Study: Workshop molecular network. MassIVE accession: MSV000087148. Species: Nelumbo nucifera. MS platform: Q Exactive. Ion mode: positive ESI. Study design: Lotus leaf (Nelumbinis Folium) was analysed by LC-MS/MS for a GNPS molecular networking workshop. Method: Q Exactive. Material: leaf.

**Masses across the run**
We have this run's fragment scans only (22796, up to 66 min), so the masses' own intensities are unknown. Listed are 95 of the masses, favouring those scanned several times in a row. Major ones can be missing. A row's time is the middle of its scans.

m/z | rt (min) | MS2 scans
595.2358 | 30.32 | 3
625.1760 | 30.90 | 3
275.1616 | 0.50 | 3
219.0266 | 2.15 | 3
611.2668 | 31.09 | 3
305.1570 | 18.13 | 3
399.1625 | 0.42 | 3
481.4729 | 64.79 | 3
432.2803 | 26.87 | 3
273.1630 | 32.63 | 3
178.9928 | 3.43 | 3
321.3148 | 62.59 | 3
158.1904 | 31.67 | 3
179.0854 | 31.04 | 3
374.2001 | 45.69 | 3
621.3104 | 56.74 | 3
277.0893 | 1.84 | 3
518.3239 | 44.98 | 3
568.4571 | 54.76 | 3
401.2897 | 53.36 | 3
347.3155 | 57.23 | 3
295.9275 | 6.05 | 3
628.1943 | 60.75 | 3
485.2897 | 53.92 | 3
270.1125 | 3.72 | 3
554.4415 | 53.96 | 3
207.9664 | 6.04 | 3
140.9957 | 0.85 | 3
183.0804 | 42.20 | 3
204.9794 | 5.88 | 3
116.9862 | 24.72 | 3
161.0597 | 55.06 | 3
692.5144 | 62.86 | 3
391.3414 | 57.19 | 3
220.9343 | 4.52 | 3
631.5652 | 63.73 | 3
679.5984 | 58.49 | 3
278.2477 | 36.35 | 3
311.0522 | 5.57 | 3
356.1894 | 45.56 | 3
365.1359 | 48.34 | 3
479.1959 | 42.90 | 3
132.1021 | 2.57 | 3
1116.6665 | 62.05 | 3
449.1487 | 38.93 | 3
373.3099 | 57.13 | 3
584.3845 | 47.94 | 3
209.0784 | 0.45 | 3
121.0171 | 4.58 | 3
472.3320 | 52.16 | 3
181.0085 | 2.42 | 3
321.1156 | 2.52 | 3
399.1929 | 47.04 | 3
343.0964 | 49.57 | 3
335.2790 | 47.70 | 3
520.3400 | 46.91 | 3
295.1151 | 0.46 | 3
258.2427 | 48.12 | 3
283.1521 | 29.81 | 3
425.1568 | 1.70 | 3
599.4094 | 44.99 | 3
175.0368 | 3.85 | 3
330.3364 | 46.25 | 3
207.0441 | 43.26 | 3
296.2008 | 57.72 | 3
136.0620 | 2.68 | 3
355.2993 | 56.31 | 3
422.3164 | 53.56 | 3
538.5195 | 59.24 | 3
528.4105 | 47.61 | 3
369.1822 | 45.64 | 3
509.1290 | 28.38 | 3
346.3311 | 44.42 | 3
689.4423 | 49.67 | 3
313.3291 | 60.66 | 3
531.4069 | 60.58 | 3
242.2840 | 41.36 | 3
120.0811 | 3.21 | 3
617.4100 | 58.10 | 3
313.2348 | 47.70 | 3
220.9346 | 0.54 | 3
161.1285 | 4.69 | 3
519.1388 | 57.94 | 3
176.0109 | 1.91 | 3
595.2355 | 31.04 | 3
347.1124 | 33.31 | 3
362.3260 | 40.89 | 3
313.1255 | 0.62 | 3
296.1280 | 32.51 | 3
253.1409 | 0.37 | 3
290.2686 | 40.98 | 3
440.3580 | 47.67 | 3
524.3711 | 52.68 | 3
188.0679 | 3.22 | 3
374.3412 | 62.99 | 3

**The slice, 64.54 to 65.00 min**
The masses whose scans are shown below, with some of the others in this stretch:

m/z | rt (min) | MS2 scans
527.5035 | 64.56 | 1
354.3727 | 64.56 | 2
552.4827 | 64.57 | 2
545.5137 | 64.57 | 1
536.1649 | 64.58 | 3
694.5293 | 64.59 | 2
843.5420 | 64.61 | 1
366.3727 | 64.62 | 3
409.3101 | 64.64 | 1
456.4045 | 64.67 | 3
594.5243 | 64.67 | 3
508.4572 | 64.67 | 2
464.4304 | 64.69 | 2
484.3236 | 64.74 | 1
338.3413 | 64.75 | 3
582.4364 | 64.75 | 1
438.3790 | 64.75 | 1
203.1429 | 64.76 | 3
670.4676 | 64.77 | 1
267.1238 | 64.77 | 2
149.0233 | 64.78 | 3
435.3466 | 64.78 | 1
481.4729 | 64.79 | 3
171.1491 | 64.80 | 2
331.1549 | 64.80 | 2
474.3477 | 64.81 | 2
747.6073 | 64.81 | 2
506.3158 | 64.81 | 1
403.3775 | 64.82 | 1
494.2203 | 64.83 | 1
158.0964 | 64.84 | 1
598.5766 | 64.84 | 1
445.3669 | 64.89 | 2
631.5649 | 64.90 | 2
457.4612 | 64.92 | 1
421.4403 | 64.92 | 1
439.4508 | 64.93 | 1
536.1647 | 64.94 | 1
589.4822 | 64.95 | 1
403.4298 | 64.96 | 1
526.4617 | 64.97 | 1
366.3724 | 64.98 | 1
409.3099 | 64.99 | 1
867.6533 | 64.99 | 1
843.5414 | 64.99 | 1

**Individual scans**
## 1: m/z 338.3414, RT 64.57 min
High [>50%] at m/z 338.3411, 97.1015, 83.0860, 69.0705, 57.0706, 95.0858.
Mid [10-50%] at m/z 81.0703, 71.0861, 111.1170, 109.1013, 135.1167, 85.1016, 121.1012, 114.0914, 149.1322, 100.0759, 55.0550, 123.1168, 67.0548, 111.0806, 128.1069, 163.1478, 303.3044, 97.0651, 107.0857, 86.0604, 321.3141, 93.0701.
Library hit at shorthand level: FA 22:1 amide | C22H43NO | [M+H]+. Double-bond position and branching are not determined.
Assigned peaks: m/z 338.3411 precursor; m/z 303.3044 C22H39+ (H2O + NH3 lost); m/z 163.1478 C12H19+; m/z 149.1322 C11H17+; m/z 135.1167 C10H15+; m/z 128.1069 C7H14NO+; m/z 123.1168 C9H15+; m/z 121.1012 C9H13+; m/z 114.0914 C6H12NO+; m/z 111.1170 C8H15+; m/z 111.0806 C7H11O+; m/z 109.1013 C8H13+; m/z 107.0857 C8H11+; m/z 100.0759 C5H10NO+; m/z 97.1015 C7H13+; m/z 97.0651 C6H9O+; m/z 95.0858 C7H11+; m/z 93.0701 C7H9+; m/z 86.0604 C4H8NO+; m/z 85.1016 C6H13+; m/z 83.0860 C6H11+; m/z 81.0703 C6H9+; m/z 71.0861 C5H11+; m/z 69.0705 C5H9+; m/z 67.0548 C5H7+; m/z 57.0706 C4H9+; m/z 55.0550 C4H7+

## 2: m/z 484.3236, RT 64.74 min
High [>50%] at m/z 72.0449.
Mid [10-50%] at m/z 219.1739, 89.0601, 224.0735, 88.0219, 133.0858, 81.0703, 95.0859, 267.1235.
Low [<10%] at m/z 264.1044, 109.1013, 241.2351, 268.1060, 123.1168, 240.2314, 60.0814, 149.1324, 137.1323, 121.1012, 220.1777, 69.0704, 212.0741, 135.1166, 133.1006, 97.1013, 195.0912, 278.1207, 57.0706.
Low-mass fragments fit 149.1324 C11H17+, 137.1323 C10H17+, 133.0858 C6H13O3+, 123.1168 C9H15+, 121.1012 C9H13+, 109.1013 C8H13+, 95.0859 C7H11+, 89.0601 C4H9O2+, 81.0703 C6H9+, 72.0449 C3H6NO+, 69.0704 C5H9+. Often a marker: 133.0858 (polyethylene glycol unit), 89.0601 (polyethylene glycol unit); isomers are possible.

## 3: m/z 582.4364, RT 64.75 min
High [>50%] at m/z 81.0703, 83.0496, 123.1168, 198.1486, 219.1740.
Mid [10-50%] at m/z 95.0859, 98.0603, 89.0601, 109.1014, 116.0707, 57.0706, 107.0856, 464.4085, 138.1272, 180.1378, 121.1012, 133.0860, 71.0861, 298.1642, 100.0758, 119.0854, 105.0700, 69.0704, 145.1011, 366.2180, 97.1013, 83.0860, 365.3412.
Ion formula probably C33H60NO7+.
Assigned peaks: m/z 365.3412 C24H45O2+; m/z 219.1740 C15H23O+; m/z 198.1486 C11H20NO2+; m/z 180.1378 C11H18NO+; m/z 145.1011 C11H13+; m/z 138.1272 C9H16N+; m/z 123.1168 C9H15+; m/z 121.1012 C9H13+; m/z 119.0854 C9H11+; m/z 116.0707 C5H10NO2+; m/z 109.1014 C8H13+; m/z 107.0856 C8H11+; m/z 105.0700 C8H9+; m/z 100.0758 C5H10NO+; m/z 98.0603 C5H8NO+; m/z 97.1013 C7H13+; m/z 95.0859 C7H11+; m/z 83.0860 C6H11+; m/z 83.0496 C5H7O+; m/z 81.0703 C6H9+; m/z 71.0861 C5H11+; m/z 69.0704 C5H9+; m/z 57.0706 C4H9+

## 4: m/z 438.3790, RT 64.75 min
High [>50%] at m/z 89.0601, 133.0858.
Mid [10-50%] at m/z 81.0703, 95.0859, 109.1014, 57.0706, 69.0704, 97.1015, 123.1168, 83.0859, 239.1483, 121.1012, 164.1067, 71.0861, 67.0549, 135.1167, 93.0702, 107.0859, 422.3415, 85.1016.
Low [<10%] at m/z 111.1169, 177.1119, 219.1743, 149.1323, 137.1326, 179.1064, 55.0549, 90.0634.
Ion formula probably C23H52NO6+. A better scan would help confirm this.
Assigned peaks: m/z 239.1483 C10H23O6+; m/z 219.1743 C15H23O+; m/z 179.1064 C11H15O2+; m/z 164.1067 C10H14NO+; m/z 149.1323 C11H17+; m/z 137.1326 C10H17+; m/z 135.1167 C10H15+; m/z 123.1168 C9H15+; m/z 121.1012 C9H13+; m/z 111.1169 C8H15+; m/z 109.1014 C8H13+; m/z 107.0859 C8H11+; m/z 97.1015 C7H13+; m/z 95.0859 C7H11+; m/z 93.0702 C7H9+; m/z 85.1016 C6H13+; m/z 83.0859 C6H11+; m/z 81.0703 C6H9+; m/z 71.0861 C5H11+; m/z 69.0704 C5H9+; m/z 67.0549 C5H7+; m/z 57.0706 C4H9+; m/z 55.0549 C4H7+

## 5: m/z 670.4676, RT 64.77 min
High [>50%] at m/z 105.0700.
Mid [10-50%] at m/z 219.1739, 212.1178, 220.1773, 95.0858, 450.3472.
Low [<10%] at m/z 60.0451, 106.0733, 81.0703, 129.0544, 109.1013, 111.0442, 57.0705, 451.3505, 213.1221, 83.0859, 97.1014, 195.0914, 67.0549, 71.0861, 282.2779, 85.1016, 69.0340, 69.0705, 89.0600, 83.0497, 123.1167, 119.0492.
Low-mass fragments fit 129.0544 C6H9O3+, 111.0442 C6H7O2+, 109.1013 C8H13+, 105.0700 C8H9+, 95.0858 C7H11+, 81.0703 C6H9+.

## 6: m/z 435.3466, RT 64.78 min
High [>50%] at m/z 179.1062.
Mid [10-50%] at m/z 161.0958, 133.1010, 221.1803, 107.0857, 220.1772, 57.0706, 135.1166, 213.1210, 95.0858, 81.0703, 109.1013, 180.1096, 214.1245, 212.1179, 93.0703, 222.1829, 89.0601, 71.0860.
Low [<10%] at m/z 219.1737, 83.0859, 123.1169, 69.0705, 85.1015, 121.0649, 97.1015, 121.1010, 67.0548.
C27H47O4+; most likely C27H46O4 as [M+H]+. No structure assigned.
Chance of each structure for C27H46O4 [M+H]+: 3-O-palmitoylloliolide, CCCCCCCCCCCCCCCC(=O)OC1CC(C)(C)C2=CC(=O)OC2(C)C1 (52%); none of these (48%)
Assigned peaks: m/z 219.1737 C15H23O+; m/z 179.1062 C11H15O2+; m/z 161.0958 C11H13O+; m/z 135.1166 C10H15+; m/z 133.1010 C10H13+; m/z 123.1169 C9H15+; m/z 121.1010 C9H13+; m/z 121.0649 C8H9O+; m/z 109.1013 C8H13+; m/z 107.0857 C8H11+; m/z 97.1015 C7H13+; m/z 95.0858 C7H11+; m/z 93.0703 C7H9+; m/z 85.1015 C6H13+; m/z 83.0859 C6H11+; m/z 81.0703 C6H9+; m/z 71.0860 C5H11+; m/z 69.0705 C5H9+; m/z 67.0548 C5H7+; m/z 57.0706 C4H9+

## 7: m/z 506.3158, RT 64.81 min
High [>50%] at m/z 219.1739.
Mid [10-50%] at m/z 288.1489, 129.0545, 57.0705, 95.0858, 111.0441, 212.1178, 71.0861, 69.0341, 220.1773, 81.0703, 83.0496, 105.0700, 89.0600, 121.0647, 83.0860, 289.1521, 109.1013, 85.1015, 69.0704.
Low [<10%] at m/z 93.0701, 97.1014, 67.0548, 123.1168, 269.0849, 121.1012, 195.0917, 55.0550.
Low-mass fragments fit 129.0545 C6H9O3+, 123.1168 C9H15+, 121.1012 C9H13+, 121.0647 C8H9O+, 111.0441 C6H7O2+, 109.1013 C8H13+, 105.0700 C8H9+, 97.1014 C7H13+, 95.0858 C7H11+, 93.0701 C7H9+, 89.0600 C4H9O2+, 85.1015 C6H13+, 83.0860 C6H11+, 83.0496 C5H7O+, 81.0703 C6H9+, 71.0861 C5H11+, 69.0704 C5H9+, 69.0341 C4H5O+.

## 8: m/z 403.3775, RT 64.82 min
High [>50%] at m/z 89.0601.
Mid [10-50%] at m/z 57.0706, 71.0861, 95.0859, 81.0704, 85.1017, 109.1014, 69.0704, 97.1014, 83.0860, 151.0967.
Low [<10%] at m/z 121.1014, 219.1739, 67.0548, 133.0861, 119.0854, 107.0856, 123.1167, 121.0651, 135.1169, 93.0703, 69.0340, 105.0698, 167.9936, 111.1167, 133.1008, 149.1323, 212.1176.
Low-mass fragments fit 151.0967 C6H15O4+, 149.1323 C11H17+, 135.1169 C10H15+, 133.0861 C6H13O3+, 123.1167 C9H15+, 121.1014 C9H13+, 121.0651 C8H9O+, 119.0854 C9H11+, 111.1167 C8H15+, 109.1014 C8H13+, 107.0856 C8H11+, 105.0698 C8H9+, 97.1014 C7H13+, 95.0859 C7H11+, 93.0703 C7H9+, 89.0601 C4H9O2+, 85.1017 C6H13+, 83.0860 C6H11+, 81.0704 C6H9+, 71.0861 C5H11+, 69.0704 C5H9+, 69.0340 C4H5O+, 67.0548 C5H7+. Often a marker: 89.0601 (polyethylene glycol unit); isomers are possible.

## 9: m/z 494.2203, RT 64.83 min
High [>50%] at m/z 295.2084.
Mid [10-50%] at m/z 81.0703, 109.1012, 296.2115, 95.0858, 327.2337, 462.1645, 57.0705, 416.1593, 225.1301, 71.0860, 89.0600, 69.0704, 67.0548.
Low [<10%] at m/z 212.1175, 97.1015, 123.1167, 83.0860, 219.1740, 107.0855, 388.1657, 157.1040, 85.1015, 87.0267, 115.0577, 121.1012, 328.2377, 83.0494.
Low-mass fragments fit 123.1167 C9H15+, 121.1012 C9H13+, 109.1012 C8H13+, 107.0855 C8H11+, 97.1015 C7H13+, 95.0858 C7H11+, 89.0600 C4H9O2+, 85.1015 C6H13+, 83.0860 C6H11+, 83.0494 C5H7O+, 81.0703 C6H9+, 71.0860 C5H11+, 69.0704 C5H9+, 67.0548 C5H7+.

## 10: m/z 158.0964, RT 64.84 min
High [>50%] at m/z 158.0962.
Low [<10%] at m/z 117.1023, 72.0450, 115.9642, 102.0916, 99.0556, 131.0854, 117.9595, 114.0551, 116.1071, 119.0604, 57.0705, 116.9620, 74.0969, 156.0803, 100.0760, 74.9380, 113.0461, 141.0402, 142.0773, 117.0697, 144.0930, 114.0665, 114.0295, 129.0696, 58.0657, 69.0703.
Ion formula probably C11H12N+. This spectrum alone may not be enough to confirm it.

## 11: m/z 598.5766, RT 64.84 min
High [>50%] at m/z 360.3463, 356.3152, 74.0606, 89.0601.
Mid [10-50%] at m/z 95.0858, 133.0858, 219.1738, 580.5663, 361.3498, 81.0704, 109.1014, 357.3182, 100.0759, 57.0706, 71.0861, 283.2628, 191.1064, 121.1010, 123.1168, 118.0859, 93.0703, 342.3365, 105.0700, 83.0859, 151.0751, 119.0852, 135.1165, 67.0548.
C37H76NO4+; most likely C37H75NO4 as [M+H]+. No structure assigned.
Chance of each structure for C37H75NO4 [M+H]+: CCCCCCCCCCCCCCCCOCC(O)CN(CCO)C(=O)CCCCCCCCCCCCCCC (50%); none of these (50%)
Assigned peaks: m/z 580.5663 C37H74NO3+ (H2O lost); m/z 356.3152 C21H42NO3+; m/z 342.3365 C21H44NO2+; m/z 283.2628 C18H35O2+; m/z 219.1738 C15H23O+; m/z 151.0751 C9H11O2+; m/z 135.1165 C10H15+; m/z 123.1168 C9H15+; m/z 121.1010 C9H13+; m/z 119.0852 C9H11+; m/z 118.0859 C5H12NO2+; m/z 109.1014 C8H13+; m/z 105.0700 C8H9+; m/z 100.0759 C5H10NO+; m/z 95.0858 C7H11+; m/z 93.0703 C7H9+; m/z 83.0859 C6H11+; m/z 81.0704 C6H9+; m/z 74.0606 C3H8NO+; m/z 71.0861 C5H11+; m/z 67.0548 C5H7+; m/z 57.0706 C4H9+

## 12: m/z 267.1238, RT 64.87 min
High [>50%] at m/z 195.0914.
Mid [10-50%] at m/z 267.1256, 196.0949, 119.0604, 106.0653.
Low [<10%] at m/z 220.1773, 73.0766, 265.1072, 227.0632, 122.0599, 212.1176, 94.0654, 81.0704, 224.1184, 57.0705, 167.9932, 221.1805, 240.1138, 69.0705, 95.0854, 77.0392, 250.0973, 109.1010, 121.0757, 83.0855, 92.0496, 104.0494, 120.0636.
Candidate ion formulas, none certain: C15H15N4O+ 0.90. Top candidate: [M+H]+ of C15H14N4O. Assuming C15H15N4O+: assigned product ions: 195.0914 C13H11N2+, 122.0599 C7H8NO+, 119.0604 C7H7N2+, 106.0653 C7H8N+, 73.0766 C3H9N2+.

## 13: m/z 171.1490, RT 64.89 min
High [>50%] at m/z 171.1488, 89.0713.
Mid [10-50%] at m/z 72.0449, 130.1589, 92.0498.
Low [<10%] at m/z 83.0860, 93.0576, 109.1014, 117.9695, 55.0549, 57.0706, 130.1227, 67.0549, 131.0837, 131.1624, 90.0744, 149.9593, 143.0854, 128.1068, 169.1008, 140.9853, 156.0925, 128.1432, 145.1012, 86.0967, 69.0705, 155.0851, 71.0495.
[M+H]+ of C9H18N2O; best candidate, uncertain: 3-Cyclohexyl-1,1-dimethylurea, CN(C)C(=O)NC1CCCCC1.
Chance of each structure for C9H18N2O [M+H]+: 3-Cyclohexyl-1,1-dimethylurea, CN(C)C(=O)NC1CCCCC1 (51%); none of these (49%)
Assigned peaks: m/z 171.1488 precursor; m/z 130.1227 C7H16NO+ (C2H3N lost); m/z 109.1014 C8H13+ (CH6N2O lost); m/z 92.0498 C6H6N+; m/z 89.0713 C3H9N2O+ (C6H10 lost); m/z 83.0860 C6H11+ (C3H8N2O lost); m/z 72.0449 C3H6NO+ (C6H13N lost); m/z 67.0549 C5H7+; m/z 57.0706 C4H9+; m/z 55.0549 C4H7+

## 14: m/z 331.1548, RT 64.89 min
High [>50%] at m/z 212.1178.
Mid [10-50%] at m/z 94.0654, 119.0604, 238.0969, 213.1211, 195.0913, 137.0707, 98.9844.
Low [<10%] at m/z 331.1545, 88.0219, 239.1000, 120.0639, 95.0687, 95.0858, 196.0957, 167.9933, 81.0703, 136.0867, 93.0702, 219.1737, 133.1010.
Ion formula probably C20H19N4O+. Likely class: Benzene and substituted derivatives.
Chance of each structure for C20H18N4O [M+H]+: 1-(N,N'-diphenylcarbamimidoyl)-3-phenylurea, O=C(NC(=Nc1ccccc1)Nc1ccccc1)Nc1ccccc1 (34%); none of these (66%)
Assigned peaks: m/z 331.1545 precursor; m/z 238.0969 C14H12N3O+ (C6H7N lost); m/z 212.1178 C13H14N3+; m/z 195.0913 C13H11N2+; m/z 137.0707 C7H9N2O+; m/z 119.0604 C7H7N2+; m/z 94.0654 C6H8N+

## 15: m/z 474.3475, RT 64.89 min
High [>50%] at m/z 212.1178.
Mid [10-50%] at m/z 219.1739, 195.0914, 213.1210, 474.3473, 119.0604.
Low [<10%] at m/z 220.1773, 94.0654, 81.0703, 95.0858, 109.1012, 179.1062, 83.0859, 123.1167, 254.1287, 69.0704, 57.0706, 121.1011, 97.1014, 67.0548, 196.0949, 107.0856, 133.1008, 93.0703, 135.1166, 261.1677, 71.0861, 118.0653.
Low-mass fragments fit 119.0604 C7H7N2+, 95.0858 C7H11+, 94.0654 C6H8N+, 81.0703 C6H9+.

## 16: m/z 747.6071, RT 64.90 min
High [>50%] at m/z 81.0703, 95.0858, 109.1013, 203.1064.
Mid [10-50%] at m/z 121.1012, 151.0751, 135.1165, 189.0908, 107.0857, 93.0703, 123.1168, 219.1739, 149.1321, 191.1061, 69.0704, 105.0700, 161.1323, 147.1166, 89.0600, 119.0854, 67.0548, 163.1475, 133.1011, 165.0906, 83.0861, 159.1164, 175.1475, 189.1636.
Low-mass fragments fit 161.1323 C12H17+, 147.1166 C11H15+, 135.1165 C10H15+, 133.1011 C10H13+, 123.1168 C9H15+, 121.1012 C9H13+, 119.0854 C9H11+, 109.1013 C8H13+, 107.0857 C8H11+, 105.0700 C8H9+, 95.0858 C7H11+, 93.0703 C7H9+, 89.0600 C4H9O2+, 81.0703 C6H9+, 69.0704 C5H9+, 67.0548 C5H7+. Often a marker: 89.0600 (polyethylene glycol unit); isomers are possible.

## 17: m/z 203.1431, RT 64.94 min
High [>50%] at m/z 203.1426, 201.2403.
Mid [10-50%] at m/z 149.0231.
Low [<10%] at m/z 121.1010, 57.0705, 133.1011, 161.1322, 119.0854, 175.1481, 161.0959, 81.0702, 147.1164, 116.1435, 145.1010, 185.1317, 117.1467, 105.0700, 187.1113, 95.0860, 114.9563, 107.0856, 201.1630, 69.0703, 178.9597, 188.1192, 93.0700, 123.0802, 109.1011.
Ion formula probably C14H19O+.

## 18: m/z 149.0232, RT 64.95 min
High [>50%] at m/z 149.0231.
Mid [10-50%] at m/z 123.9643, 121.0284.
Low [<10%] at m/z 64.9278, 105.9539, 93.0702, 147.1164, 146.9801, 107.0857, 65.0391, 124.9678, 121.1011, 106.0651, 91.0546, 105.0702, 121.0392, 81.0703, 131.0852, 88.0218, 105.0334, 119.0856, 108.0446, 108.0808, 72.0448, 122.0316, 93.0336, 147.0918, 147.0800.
Ion formula probably C8H5O3+.

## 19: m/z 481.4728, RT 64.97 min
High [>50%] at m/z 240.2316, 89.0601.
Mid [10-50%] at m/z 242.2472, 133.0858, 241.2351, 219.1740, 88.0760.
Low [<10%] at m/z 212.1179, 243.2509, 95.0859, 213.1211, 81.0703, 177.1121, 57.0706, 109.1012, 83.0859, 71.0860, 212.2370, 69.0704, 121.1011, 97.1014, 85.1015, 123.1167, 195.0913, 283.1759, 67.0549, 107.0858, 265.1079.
Low-mass fragments fit 133.0858 C6H13O3+, 95.0859 C7H11+, 89.0601 C4H9O2+, 88.0760 C4H10NO+, 81.0703 C6H9+. Often a marker: 133.0858 (polyethylene glycol unit), 89.0601 (polyethylene glycol unit); isomers are possible.

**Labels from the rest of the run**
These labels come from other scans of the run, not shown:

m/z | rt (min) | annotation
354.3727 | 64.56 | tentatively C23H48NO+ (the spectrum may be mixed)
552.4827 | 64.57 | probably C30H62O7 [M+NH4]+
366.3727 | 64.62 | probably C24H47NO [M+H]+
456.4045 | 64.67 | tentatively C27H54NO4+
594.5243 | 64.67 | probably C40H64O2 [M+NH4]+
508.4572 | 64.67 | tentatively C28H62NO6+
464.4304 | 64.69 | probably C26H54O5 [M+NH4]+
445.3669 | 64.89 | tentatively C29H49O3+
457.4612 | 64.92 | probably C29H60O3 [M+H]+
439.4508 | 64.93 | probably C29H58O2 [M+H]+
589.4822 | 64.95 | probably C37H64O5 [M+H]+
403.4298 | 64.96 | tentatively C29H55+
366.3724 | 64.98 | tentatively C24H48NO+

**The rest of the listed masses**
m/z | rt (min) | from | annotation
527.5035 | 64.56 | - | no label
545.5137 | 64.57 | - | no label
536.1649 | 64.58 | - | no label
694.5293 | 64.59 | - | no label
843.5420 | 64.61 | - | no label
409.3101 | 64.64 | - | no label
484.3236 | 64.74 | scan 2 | no label
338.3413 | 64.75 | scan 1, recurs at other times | putatively FA 22:1 amide, C22H43NO [M+H]+, usually a lab contaminant (perhaps background, or a peak's tail)
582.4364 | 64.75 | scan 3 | tentatively C33H60NO7+
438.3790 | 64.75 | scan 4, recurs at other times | tentatively C23H52NO6+ (perhaps background, or a peak's tail)
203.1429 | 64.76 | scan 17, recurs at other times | tentatively C14H19O+ (perhaps background, or a peak's tail)
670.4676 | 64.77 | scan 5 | no label
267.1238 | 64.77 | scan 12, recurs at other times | no label (perhaps background, or a peak's tail)
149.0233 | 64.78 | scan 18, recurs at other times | tentatively C8H5O3+ (perhaps background, or a peak's tail)
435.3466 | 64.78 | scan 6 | probably C27H46O4 [M+H]+
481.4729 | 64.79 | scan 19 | no label
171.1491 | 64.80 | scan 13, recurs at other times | tentatively 3-Cyclohexyl-1,1-dimethylurea, C9H18N2O [M+H]+ (perhaps background, or a peak's tail)
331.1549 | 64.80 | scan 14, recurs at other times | tentatively C20H19N4O+ (perhaps background, or a peak's tail)
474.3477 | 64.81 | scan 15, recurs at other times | no label (perhaps background, or a peak's tail)
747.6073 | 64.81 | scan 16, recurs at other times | no label (perhaps background, or a peak's tail)
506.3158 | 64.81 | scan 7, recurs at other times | no label (perhaps background, or a peak's tail)
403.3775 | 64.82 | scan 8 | no label
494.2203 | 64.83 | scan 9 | no label
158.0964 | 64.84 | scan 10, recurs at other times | tentatively C11H12N+ (perhaps background, or a peak's tail)
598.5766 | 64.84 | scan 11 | probably C37H75NO4 [M+H]+
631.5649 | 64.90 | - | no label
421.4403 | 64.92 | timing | probably [M+H-2H2O]+ of the molecule that gives 457.4612 (C29H60O3)
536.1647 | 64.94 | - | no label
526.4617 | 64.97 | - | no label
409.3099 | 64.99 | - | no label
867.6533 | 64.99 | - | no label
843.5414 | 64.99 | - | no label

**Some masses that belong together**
- At 64.92 min, 2 masses probably come from one molecule, C29H60O3: 457.4612 [M+H]+ and 421.4403 [M+H-2H2O]+.